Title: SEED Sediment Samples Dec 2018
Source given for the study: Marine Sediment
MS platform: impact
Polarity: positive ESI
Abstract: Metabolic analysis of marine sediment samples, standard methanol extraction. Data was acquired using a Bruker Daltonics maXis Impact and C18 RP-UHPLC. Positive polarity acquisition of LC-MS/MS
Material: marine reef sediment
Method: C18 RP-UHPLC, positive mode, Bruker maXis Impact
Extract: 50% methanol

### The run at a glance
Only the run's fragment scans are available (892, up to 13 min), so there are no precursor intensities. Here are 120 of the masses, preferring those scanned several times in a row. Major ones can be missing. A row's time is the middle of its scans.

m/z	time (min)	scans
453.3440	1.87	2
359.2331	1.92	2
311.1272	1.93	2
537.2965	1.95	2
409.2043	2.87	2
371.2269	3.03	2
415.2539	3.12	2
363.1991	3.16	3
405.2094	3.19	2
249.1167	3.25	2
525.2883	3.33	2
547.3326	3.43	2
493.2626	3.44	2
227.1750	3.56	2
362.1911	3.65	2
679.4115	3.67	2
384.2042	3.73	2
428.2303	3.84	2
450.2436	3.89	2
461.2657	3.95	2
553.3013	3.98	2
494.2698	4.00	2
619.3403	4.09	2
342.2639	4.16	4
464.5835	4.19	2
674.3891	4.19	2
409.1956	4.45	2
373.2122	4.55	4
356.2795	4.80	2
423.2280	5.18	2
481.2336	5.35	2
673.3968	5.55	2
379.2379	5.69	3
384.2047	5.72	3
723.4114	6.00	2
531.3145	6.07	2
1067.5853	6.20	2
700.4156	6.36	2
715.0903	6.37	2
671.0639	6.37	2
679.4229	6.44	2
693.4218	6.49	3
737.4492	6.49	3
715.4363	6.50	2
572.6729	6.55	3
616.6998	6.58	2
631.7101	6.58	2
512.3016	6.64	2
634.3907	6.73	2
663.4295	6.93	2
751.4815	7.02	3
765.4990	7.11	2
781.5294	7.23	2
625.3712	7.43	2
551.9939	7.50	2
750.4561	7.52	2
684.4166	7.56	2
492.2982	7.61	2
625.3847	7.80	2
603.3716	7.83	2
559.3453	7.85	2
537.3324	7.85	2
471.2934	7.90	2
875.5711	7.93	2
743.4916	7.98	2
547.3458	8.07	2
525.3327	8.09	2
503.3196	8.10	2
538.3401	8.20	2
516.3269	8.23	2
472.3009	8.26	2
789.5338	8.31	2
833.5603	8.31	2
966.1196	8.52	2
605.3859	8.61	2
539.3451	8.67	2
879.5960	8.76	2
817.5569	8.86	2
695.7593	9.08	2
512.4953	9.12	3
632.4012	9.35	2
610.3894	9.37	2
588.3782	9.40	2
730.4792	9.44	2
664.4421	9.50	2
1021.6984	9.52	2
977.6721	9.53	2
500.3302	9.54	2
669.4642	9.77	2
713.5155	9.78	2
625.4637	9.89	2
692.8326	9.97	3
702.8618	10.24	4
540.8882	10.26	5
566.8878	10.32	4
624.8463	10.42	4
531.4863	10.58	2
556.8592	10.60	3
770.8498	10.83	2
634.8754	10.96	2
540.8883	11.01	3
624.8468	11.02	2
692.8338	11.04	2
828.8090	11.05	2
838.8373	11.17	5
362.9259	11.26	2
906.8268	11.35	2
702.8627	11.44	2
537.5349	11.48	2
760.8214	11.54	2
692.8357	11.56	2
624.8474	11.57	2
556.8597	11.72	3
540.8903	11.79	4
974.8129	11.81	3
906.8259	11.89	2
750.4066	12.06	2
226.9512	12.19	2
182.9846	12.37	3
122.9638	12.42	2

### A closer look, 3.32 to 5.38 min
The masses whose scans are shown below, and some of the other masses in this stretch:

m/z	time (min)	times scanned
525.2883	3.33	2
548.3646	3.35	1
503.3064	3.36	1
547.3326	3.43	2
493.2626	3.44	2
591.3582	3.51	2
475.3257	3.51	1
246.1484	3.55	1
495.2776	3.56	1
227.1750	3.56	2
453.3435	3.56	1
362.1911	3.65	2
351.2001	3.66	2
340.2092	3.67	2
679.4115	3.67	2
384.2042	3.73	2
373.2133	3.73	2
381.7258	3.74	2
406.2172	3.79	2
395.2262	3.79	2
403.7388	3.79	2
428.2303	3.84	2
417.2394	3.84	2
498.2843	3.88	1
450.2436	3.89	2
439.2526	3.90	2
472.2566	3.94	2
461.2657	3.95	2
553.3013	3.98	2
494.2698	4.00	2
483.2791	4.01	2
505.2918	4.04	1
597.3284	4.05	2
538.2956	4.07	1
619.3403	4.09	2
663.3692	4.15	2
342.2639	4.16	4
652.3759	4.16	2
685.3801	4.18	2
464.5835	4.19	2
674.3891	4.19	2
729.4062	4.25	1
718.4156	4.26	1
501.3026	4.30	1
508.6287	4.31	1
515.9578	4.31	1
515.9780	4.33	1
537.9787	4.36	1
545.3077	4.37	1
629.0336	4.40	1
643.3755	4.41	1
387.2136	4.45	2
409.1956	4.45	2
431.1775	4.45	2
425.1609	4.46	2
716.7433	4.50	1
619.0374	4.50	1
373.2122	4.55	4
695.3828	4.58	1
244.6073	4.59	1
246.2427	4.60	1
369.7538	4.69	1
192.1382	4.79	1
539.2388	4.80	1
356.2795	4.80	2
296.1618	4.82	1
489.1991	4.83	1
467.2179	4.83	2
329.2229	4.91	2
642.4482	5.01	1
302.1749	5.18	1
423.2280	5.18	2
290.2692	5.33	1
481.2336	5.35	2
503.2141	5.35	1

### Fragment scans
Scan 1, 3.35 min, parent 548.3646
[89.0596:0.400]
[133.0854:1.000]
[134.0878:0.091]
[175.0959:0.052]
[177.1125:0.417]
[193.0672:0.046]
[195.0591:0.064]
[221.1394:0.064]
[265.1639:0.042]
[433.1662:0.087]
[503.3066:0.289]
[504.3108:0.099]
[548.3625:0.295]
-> Likely formula C24H50O12 ([M+NH4]+, ion C24H54NO12+). Confidence 0.90. Likely class: Organooxygen compounds.
Possible structures for C24H50O12 [M+NH4]+ (probability):
  CCOCCOCCOCCOCCOCCOCCOCCOCCOCCOCCOCCO (in silico) 0.13
  other 0.87
Assigned peaks:
  89.0596 = C4H9O2+
  133.0854 = C6H13O3+
  175.0959 = C8H15O4+
  177.1125 = C8H17O4+
  265.1639 = C12H25O6+
  503.3066 = C22H47O12+ (C2H7N lost)
  548.3625 = precursor

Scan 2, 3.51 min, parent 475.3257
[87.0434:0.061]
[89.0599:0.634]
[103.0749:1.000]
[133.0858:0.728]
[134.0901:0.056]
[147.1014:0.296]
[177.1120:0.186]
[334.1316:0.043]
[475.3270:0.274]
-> Likely formula C24H44N4O4 ([M+Na]+, ion C24H44N4NaO4+). Confidence 0.91. Likely class: Lactams. Another ion of the same compound would help confirm this.
Assigned peaks:
  87.0434 = C4H7O2+
  103.0749 = C5H11O2+
  147.1014 = C7H15O3+
  475.3270 = precursor

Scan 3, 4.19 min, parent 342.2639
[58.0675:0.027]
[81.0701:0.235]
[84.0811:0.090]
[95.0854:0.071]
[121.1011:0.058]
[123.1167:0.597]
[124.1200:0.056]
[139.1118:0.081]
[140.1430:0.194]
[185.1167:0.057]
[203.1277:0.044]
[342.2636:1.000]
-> Ion formula C19H36NO4+; adduct and structure open. Confidence 1.00. Likely class: Fatty Acyls.
Assigned peaks:
  81.0701 = C6H9+
  84.0811 = C5H10N+
  95.0854 = C7H11+
  121.1011 = C9H13+
  123.1167 = C9H15+
  139.1118 = C9H15O+
  140.1430 = C9H18N+
  185.1167 = C10H17O3+
  203.1277 = C10H19O4+
  342.2636 = precursor

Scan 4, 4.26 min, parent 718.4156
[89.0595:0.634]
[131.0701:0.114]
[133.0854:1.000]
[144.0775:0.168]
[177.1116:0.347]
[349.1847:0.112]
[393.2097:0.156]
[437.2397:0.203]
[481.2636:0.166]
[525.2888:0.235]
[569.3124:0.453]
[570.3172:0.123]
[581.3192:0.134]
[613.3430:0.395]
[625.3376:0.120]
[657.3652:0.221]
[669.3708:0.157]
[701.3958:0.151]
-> Small ions: 133.0854 C6H13O3+, 131.0701 C6H11O3+, 89.0595 C4H9O2+. Commonly read as 133.0854 (polyethylene glycol unit), 89.0595 (polyethylene glycol unit), though other structures fit.

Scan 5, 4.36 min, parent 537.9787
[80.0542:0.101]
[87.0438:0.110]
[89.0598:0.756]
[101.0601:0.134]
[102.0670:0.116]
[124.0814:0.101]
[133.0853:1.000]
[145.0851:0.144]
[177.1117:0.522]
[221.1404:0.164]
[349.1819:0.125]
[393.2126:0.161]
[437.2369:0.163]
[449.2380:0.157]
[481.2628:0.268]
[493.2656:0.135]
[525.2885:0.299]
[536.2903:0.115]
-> Small ions: 101.0601 C5H9O2+, 89.0598 C4H9O2+, 87.0438 C4H7O2+. Commonly read as 89.0598 (polyethylene glycol unit), though other structures fit.

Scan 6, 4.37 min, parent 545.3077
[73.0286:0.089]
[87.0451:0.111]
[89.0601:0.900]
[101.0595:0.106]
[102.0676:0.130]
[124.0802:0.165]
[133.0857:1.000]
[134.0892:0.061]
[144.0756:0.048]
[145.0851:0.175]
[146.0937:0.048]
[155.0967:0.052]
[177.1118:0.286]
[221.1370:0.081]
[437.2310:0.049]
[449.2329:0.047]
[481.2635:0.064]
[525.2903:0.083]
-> Small ions: 133.0857 C6H13O3+, 101.0595 C5H9O2+, 89.0601 C4H9O2+, 73.0286 C3H5O2+. Commonly read as 133.0857 (polyethylene glycol unit), 89.0601 (polyethylene glycol unit), though other structures fit.

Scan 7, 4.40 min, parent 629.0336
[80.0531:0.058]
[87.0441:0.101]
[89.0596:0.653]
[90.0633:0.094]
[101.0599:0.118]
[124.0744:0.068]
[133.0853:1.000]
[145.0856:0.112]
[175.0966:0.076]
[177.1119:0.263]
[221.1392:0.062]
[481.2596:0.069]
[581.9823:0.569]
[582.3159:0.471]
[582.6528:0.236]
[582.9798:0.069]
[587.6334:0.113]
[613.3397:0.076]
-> Small ions: 145.0856 C7H13O3+, 101.0599 C5H9O2+, 89.0596 C4H9O2+, 87.0441 C4H7O2+. Commonly read as 89.0596 (polyethylene glycol unit), though other structures fit.

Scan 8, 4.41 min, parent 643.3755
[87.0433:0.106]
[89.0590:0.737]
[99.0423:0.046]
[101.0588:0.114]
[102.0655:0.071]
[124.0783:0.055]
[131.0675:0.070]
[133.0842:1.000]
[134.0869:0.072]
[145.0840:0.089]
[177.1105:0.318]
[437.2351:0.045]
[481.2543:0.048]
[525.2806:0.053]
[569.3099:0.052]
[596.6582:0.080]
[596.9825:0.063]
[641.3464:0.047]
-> Small ions: 102.0655 C3H8N3O+, 89.0590 C4H9O2+. Commonly read as 89.0590 (polyethylene glycol unit), though other structures fit.

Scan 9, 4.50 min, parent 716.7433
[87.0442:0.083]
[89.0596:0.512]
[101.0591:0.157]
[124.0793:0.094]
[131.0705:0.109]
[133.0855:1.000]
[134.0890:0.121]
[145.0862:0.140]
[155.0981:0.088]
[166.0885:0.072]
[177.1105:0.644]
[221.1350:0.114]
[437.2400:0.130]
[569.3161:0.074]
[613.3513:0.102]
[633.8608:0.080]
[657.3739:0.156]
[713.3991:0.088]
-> Small ions: 145.0862 C7H13O3+, 133.0855 C6H13O3+, 131.0705 C6H11O3+, 89.0596 C4H9O2+, 87.0442 C4H7O2+. Commonly read as 133.0855 (polyethylene glycol unit), 89.0596 (polyethylene glycol unit), though other structures fit.

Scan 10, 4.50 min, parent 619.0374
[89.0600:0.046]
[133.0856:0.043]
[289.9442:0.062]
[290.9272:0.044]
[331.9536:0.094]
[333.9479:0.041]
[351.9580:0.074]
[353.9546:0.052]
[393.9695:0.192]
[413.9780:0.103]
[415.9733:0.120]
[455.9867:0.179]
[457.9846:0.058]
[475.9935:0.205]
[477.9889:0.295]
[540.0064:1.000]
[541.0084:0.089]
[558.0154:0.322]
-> Likely inorganic or metal-containing ion. Confidence 0.80.

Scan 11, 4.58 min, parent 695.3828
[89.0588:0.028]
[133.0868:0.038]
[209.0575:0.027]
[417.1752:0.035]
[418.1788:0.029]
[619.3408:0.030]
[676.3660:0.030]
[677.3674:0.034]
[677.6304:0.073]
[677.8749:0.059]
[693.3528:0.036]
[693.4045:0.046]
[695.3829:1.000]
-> Ion formula probably C31H60NaO15+. Another ion of the same compound would help confirm this.

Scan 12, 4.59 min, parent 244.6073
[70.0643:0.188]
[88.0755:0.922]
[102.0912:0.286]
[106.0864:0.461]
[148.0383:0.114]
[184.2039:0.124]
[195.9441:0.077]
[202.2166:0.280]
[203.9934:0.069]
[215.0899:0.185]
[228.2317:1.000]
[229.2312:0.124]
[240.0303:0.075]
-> Unassigned.

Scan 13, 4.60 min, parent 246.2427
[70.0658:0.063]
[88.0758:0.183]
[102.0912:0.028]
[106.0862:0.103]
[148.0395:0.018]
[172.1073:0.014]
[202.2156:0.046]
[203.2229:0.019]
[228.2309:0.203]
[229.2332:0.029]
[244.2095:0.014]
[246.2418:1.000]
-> Ion formula C14H32NO2+; adduct and structure open. Confidence 1.00.
Assigned peaks:
  202.2156 = C12H28NO+ (C2H4O lost)
  228.2309 = C14H30NO+ (H2O lost)
  246.2418 = precursor

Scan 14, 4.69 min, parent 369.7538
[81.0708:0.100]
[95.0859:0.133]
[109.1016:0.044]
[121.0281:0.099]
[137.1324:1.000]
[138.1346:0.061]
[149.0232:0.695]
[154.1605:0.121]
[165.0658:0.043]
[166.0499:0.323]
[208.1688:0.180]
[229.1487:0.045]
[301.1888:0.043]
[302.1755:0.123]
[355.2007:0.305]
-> Small ions: 137.1324 C10H17+, 95.0859 C7H11+.

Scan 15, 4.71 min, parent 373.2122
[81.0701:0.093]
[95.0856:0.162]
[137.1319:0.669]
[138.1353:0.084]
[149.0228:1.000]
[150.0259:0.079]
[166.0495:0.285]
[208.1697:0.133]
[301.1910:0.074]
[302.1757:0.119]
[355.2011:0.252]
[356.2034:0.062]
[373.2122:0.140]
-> Likely formula C21H28N2O4 ([M+H]+, ion C21H29N2O4+). Confidence 0.95. Likely class: Benzene and substituted derivatives.
Assigned peaks:
  81.0701 = C6H9+
  95.0856 = C7H11+
  137.1319 = C10H17+
  149.0228 = C8H5O3+
  166.0495 = C8H8NO3+
  208.1697 = C13H22NO+
  301.1910 = C18H25N2O2+ (C3H4O2 lost)
  302.1757 = C18H24NO3+ (C3H5NO lost)
  355.2011 = C21H27N2O3+ (H2O lost)
  373.2122 = precursor

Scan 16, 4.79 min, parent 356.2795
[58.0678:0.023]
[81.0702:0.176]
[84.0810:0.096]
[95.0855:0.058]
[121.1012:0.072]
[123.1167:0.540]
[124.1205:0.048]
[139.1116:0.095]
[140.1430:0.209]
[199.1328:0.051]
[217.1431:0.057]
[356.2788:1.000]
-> Likely formula C20H37NO4 ([M+H]+, ion C20H38NO4+). Confidence 0.97. Likely class: Fatty Acyls.
Possible structures for C20H37NO4 [M+H]+ (probability):
  COC(=O)CCCCCCCCC(=O)OC1CC(C)(C)NC(C)(C)C1 (in silico) 0.20
  other 0.80
Assigned peaks:
  81.0702 = C6H9+
  84.0810 = C5H10N+
  95.0855 = C7H11+
  121.1012 = C9H13+
  123.1167 = C9H15+
  139.1116 = C9H15O+
  140.1430 = C9H18N+
  199.1328 = C11H19O3+
  217.1431 = C11H21O4+
  356.2788 = precursor

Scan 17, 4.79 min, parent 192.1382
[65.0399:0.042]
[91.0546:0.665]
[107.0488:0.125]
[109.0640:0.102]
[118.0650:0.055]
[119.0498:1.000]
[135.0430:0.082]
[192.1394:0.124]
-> Ion formula C12H18NO+; adduct and structure open. Confidence 1.00. Likely class: Benzene and substituted derivatives.
Assigned peaks:
  91.0546 = C7H7+
  107.0488 = C7H7O+ (C5H11N lost)
  109.0640 = C7H9O+ (C5H9N lost)
  118.0650 = C8H8N+ (C4H10O lost)
  119.0498 = C8H7O+ (C4H11N lost)
  192.1394 = precursor

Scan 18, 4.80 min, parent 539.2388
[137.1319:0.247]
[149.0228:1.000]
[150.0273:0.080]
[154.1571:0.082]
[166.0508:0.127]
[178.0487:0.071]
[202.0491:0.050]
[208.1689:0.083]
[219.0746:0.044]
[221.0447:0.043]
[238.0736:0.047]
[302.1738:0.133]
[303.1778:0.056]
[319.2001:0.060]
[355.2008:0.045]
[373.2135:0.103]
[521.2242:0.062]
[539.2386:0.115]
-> Likely formula C29H34N2O8 ([M+H]+, ion C29H35N2O8+). Confidence 0.82.
Assigned peaks:
  137.1319 = C10H17+
  149.0228 = C8H5O3+
  178.0487 = C9H8NO3+
  202.0491 = C11H8NO3+
  208.1689 = C13H22NO+
  221.0447 = C11H9O5+
  302.1738 = C18H24NO3+
  319.2001 = C18H27N2O3+
  355.2008 = C21H27N2O3+
  539.2386 = precursor

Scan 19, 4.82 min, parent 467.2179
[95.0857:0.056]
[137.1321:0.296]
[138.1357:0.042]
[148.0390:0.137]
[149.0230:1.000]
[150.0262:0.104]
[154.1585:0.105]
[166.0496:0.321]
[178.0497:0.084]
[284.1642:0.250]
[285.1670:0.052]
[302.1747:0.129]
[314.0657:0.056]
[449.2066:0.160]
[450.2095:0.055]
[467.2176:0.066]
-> Likely formula C26H30N2O6 ([M+H]+, ion C26H31N2O6+). Confidence 0.93.
Assigned peaks:
  95.0857 = C7H11+
  137.1321 = C10H17+
  148.0390 = C8H6NO2+
  149.0230 = C8H5O3+
  154.1585 = C10H20N+
  166.0496 = C8H8NO3+
  178.0497 = C9H8NO3+
  284.1642 = C18H22NO2+
  302.1747 = C18H24NO3+
  314.0657 = C16H12NO6+
  449.2066 = C26H29N2O5+ (H2O lost)
  467.2176 = precursor

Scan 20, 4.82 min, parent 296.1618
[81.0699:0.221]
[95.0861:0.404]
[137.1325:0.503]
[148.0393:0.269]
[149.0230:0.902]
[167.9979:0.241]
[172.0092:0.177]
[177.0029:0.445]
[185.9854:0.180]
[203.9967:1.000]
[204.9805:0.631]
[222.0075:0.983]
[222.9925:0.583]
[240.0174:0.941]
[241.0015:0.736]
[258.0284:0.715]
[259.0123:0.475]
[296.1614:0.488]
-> Small ions: 137.1325 C10H17+, 81.0699 C6H9+.

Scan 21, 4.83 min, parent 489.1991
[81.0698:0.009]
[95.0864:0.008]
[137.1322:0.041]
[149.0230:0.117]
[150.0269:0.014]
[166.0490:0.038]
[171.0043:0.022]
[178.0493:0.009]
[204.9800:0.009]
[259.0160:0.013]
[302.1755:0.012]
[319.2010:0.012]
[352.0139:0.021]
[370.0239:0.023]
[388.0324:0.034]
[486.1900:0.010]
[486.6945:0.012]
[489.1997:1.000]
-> Elutes with scan 19, and together they fit one molecule, C26H30N2O6, as [M+H]+ there and [M+Na]+ here. So this ion is probably C26H30N2NaO6+.
Assigned peaks:
  81.0698 = C6H9+
  137.1322 = C10H17+
  149.0230 = C8H5O3+
  166.0490 = C8H8NO3+
  178.0493 = C9H8NO3+
  302.1755 = C18H24NO3+
  319.2010 = C18H27N2O3+

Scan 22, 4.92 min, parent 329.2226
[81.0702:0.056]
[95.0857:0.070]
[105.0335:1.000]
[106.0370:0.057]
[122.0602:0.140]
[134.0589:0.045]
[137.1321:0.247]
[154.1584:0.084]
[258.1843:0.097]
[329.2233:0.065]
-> Likely formula C20H28N2O2 ([M+H]+, ion C20H29N2O2+). Confidence 0.98. Likely class: Benzene and substituted derivatives.
Possible structures for C20H28N2O2 [M+H]+ (probability):
  C=CC(=O)NC1CC(C)(C)CC(C)(CNC(=O)c2ccccc2)C1 (in silico) 0.17
  other 0.83
Assigned peaks:
  81.0702 = C6H9+
  95.0857 = C7H11+
  105.0335 = C7H5O+
  122.0602 = C7H8NO+
  134.0589 = C8H8NO+
  137.1321 = C10H17+
  154.1584 = C10H20N+
  258.1843 = C17H24NO+ (C3H5NO lost)
  329.2233 = precursor

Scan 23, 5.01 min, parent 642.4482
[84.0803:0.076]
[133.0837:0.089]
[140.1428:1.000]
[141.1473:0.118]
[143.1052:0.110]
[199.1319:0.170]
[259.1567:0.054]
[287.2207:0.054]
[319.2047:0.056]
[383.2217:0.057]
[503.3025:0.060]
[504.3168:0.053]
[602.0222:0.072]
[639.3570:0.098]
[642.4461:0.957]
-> Small ions: 140.1428 C9H18N+, 84.0803 C5H10N+. Candidate ion formulas, none certain: C37H60N3O6+ 0.13.

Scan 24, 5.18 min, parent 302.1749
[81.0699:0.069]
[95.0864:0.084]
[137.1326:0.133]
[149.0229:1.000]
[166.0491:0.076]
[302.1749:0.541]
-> Ion formula C18H24NO3+; adduct and structure open. Confidence 0.94.
Assigned peaks:
  81.0699 = C6H9+
  95.0864 = C7H11+
  137.1326 = C10H17+
  149.0229 = C8H5O3+
  166.0491 = C8H8NO3+
  302.1749 = precursor

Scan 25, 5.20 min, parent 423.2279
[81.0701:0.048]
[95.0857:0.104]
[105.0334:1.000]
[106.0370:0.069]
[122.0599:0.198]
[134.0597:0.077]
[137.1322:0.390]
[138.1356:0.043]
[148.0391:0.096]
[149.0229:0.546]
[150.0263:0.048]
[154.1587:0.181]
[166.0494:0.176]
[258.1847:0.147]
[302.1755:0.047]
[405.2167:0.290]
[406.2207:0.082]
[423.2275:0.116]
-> Likely formula C25H30N2O4 ([M+H]+, ion C25H31N2O4+). Confidence 0.87. Likely class: Benzene and substituted derivatives.
Assigned peaks:
  81.0701 = C6H9+
  95.0857 = C7H11+
  105.0334 = C7H5O+
  122.0599 = C7H8NO+
  134.0597 = C8H8NO+
  137.1322 = C10H17+
  148.0391 = C8H6NO2+
  149.0229 = C8H5O3+
  154.1587 = C10H20N+
  166.0494 = C8H8NO3+
  258.1847 = C17H24NO+
  302.1755 = C18H24NO3+
  405.2167 = C25H29N2O3+ (H2O lost)
  423.2275 = precursor

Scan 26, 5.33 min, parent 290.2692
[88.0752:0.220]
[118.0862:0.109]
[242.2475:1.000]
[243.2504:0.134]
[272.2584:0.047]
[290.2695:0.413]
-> Ion formula probably C16H36NO3+. Confidence 0.50.
Possible structures for C16H36NO3 [M]+ (probability):
  dodecyl-hydroxy-bis(2-hydroxyethyl)azanium, CCCCCCCCCCCC[N+](O)(CCO)CCO 0.43
  other 0.57
Assigned peaks:
  88.0752 = C4H10NO+
  118.0862 = C5H12NO2+
  242.2475 = C15H32NO+ (CH4O2 lost)
  272.2584 = C16H34NO2+ (H2O lost)
  290.2695 = precursor

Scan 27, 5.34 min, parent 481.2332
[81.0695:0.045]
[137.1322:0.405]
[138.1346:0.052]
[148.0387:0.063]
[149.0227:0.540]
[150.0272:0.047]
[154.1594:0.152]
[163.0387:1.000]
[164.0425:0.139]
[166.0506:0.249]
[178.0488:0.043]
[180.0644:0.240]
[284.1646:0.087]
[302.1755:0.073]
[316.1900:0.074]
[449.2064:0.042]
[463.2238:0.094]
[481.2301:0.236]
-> Likely formula C27H32N2O6 ([M+H]+, ion C27H33N2O6+). Confidence 0.99. Likely class: Benzene and substituted derivatives.
Assigned peaks:
  81.0695 = C6H9+
  137.1322 = C10H17+
  148.0387 = C8H6NO2+
  149.0227 = C8H5O3+
  154.1594 = C10H20N+
  163.0387 = C9H7O3+
  166.0506 = C8H8NO3+
  178.0488 = C9H8NO3+
  180.0644 = C9H10NO3+
  284.1646 = C18H22NO2+
  302.1755 = C18H24NO3+
  316.1900 = C19H26NO3+
  449.2064 = C26H29N2O5+ (CH4O lost)
  463.2238 = C27H31N2O5+ (H2O lost)
  481.2301 = precursor

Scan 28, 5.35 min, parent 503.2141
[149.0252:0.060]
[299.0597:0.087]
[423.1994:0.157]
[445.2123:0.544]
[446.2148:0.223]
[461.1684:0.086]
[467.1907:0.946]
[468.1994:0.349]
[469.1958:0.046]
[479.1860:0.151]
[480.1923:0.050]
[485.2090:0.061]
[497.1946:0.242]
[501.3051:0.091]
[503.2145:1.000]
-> Appears at about the same time as scan 27, and the two masses fit one molecule, C27H32N2O6, as [M+H]+ there and [M+Na]+ here. That would make the ion C27H32N2NaO6+.

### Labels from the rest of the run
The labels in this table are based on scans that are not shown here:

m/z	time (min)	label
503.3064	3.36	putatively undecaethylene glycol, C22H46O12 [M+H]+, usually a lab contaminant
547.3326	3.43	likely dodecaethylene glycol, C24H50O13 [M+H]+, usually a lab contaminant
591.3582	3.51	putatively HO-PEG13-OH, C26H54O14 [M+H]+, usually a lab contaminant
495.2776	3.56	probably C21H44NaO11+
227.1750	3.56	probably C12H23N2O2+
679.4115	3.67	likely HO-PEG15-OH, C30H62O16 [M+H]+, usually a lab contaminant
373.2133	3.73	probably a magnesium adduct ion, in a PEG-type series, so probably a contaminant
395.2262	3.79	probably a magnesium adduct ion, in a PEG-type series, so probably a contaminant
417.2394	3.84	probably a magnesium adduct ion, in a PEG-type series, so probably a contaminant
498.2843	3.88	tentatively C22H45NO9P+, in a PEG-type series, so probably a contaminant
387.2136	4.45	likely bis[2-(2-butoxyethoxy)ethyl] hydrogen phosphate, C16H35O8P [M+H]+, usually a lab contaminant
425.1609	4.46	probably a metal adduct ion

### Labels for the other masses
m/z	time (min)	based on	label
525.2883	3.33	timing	probably [M+Na]+ of the molecule that gives 503.3064 (putatively undecaethylene glycol), usually a lab contaminant
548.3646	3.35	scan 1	probably C24H50O12 [M+NH4]+
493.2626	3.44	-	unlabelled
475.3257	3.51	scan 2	probably C24H44N4O4 [M+Na]+
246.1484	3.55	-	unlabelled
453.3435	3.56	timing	probably [M+H]+ of the molecule that gives 475.3257 (C24H44N4O4)
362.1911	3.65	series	likely an ethoxylated polymer, one of a series 44.026 Da apart in neutral mass
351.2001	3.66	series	likely an ethoxylated polymer, one of a series 44.026 Da apart in neutral mass
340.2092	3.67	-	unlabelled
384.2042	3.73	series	likely an ethoxylated polymer, one of a series 44.026 Da apart in neutral mass
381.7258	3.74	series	likely an ethoxylated polymer, one of a series 44.026 Da apart in neutral mass
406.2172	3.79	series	likely an ethoxylated polymer, one of a series 44.026 Da apart in neutral mass
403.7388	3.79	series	likely an ethoxylated polymer, one of a series 44.026 Da apart in neutral mass
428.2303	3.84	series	likely an ethoxylated polymer, one of a series 44.026 Da apart in neutral mass
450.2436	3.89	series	likely an ethoxylated polymer, one of a series 44.026 Da apart in neutral mass
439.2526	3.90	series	likely an ethoxylated polymer, one of a series 44.026 Da apart in neutral mass
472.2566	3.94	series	likely an ethoxylated polymer, one of a series 44.026 Da apart in neutral mass
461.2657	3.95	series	likely an ethoxylated polymer, one of a series 44.026 Da apart in neutral mass
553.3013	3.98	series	likely an ethoxylated polymer, one of a series 44.026 Da apart in neutral mass
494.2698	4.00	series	likely an ethoxylated polymer, one of a series 44.026 Da apart in neutral mass
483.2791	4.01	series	likely an ethoxylated polymer, one of a series 44.026 Da apart in neutral mass
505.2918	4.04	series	likely an ethoxylated polymer, one of a series 44.026 Da apart in neutral mass
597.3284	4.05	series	likely an ethoxylated polymer, one of a series 44.026 Da apart in neutral mass
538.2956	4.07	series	likely an ethoxylated polymer, one of a series 44.026 Da apart in neutral mass
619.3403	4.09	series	likely an ethoxylated polymer, one of a series 44.026 Da apart in neutral mass
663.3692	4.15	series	likely an ethoxylated polymer, one of a series 44.026 Da apart in neutral mass
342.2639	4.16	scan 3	C19H36NO4+
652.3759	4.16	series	likely an ethoxylated polymer, one of a series 44.026 Da apart in neutral mass
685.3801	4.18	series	likely an ethoxylated polymer, one of a series 44.026 Da apart in neutral mass
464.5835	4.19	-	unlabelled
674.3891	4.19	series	likely an ethoxylated polymer, one of a series 44.026 Da apart in neutral mass
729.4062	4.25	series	likely an ethoxylated polymer, one of a series 44.026 Da apart in neutral mass
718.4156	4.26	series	likely an ethoxylated polymer, one of a series 44.026 Da apart in neutral mass
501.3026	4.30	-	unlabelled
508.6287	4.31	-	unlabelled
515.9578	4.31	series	likely an ethoxylated polymer, one of a series 44.026 Da apart in neutral mass
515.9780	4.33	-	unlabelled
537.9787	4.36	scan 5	unlabelled
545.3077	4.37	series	likely an ethoxylated polymer, one of a series 44.026 Da apart in neutral mass
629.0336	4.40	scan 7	unlabelled
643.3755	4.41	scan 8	unlabelled
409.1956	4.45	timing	probably [M+Na]+ of the molecule that gives 387.2136 (C16H35O8P), usually a lab contaminant
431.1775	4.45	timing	probably [M+2Na-H]+ of the molecule that gives 387.2136 (C16H35O8P), usually a lab contaminant
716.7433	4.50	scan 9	unlabelled
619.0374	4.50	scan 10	probably an inorganic or metal-containing ion
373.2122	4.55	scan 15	probably C21H28N2O4 [M+H]+
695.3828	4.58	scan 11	tentatively C31H60NaO15+
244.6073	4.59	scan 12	unlabelled
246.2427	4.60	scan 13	C14H32NO2+
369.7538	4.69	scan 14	unlabelled
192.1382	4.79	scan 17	C12H18NO+
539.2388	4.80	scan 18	probably C29H34N2O8 [M+H]+
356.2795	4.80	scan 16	probably C20H37NO4 [M+H]+
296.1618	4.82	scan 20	unlabelled
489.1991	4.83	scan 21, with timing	probably [M+Na]+ of the molecule that gives 467.2179 (C26H30N2O6)
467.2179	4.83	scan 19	probably C26H30N2O6 [M+H]+
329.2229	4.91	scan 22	probably C20H28N2O2 [M+H]+
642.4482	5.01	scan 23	unlabelled
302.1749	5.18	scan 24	C18H24NO3+
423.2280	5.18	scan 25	probably C25H30N2O4 [M+H]+
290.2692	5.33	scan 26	tentatively C16H36NO3+
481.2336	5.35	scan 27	probably C27H32N2O6 [M+H]+
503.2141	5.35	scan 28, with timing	probably [M+Na]+ of the molecule that gives 481.2336 (C27H32N2O6)

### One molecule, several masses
- At 3.36 min, 2 masses probably come from one molecule, putatively undecaethylene glycol (C22H46O12), usually a lab contaminant: 503.3064 [M+H]+ and 525.2883 [M+Na]+.
- At 3.51 min, 2 masses probably come from one molecule, C24H44N4O4: 475.3257 [M+Na]+ and 453.3435 [M+H]+.
- At 4.45 min, 3 masses probably come from one molecule, likely bis[2-(2-butoxyethoxy)ethyl] hydrogen phosphate (C16H35O8P), usually a lab contaminant: 387.2136 [M+H]+, 409.1956 [M+Na]+ and 431.1775 [M+2Na-H]+.
- At 4.83 min, 2 masses probably come from one molecule, C26H30N2O6: 467.2179 [M+H]+ and 489.1991 [M+Na]+.
- At 5.35 min, 2 masses probably come from one molecule, C27H32N2O6: 481.2336 [M+H]+ and 503.2141 [M+Na]+.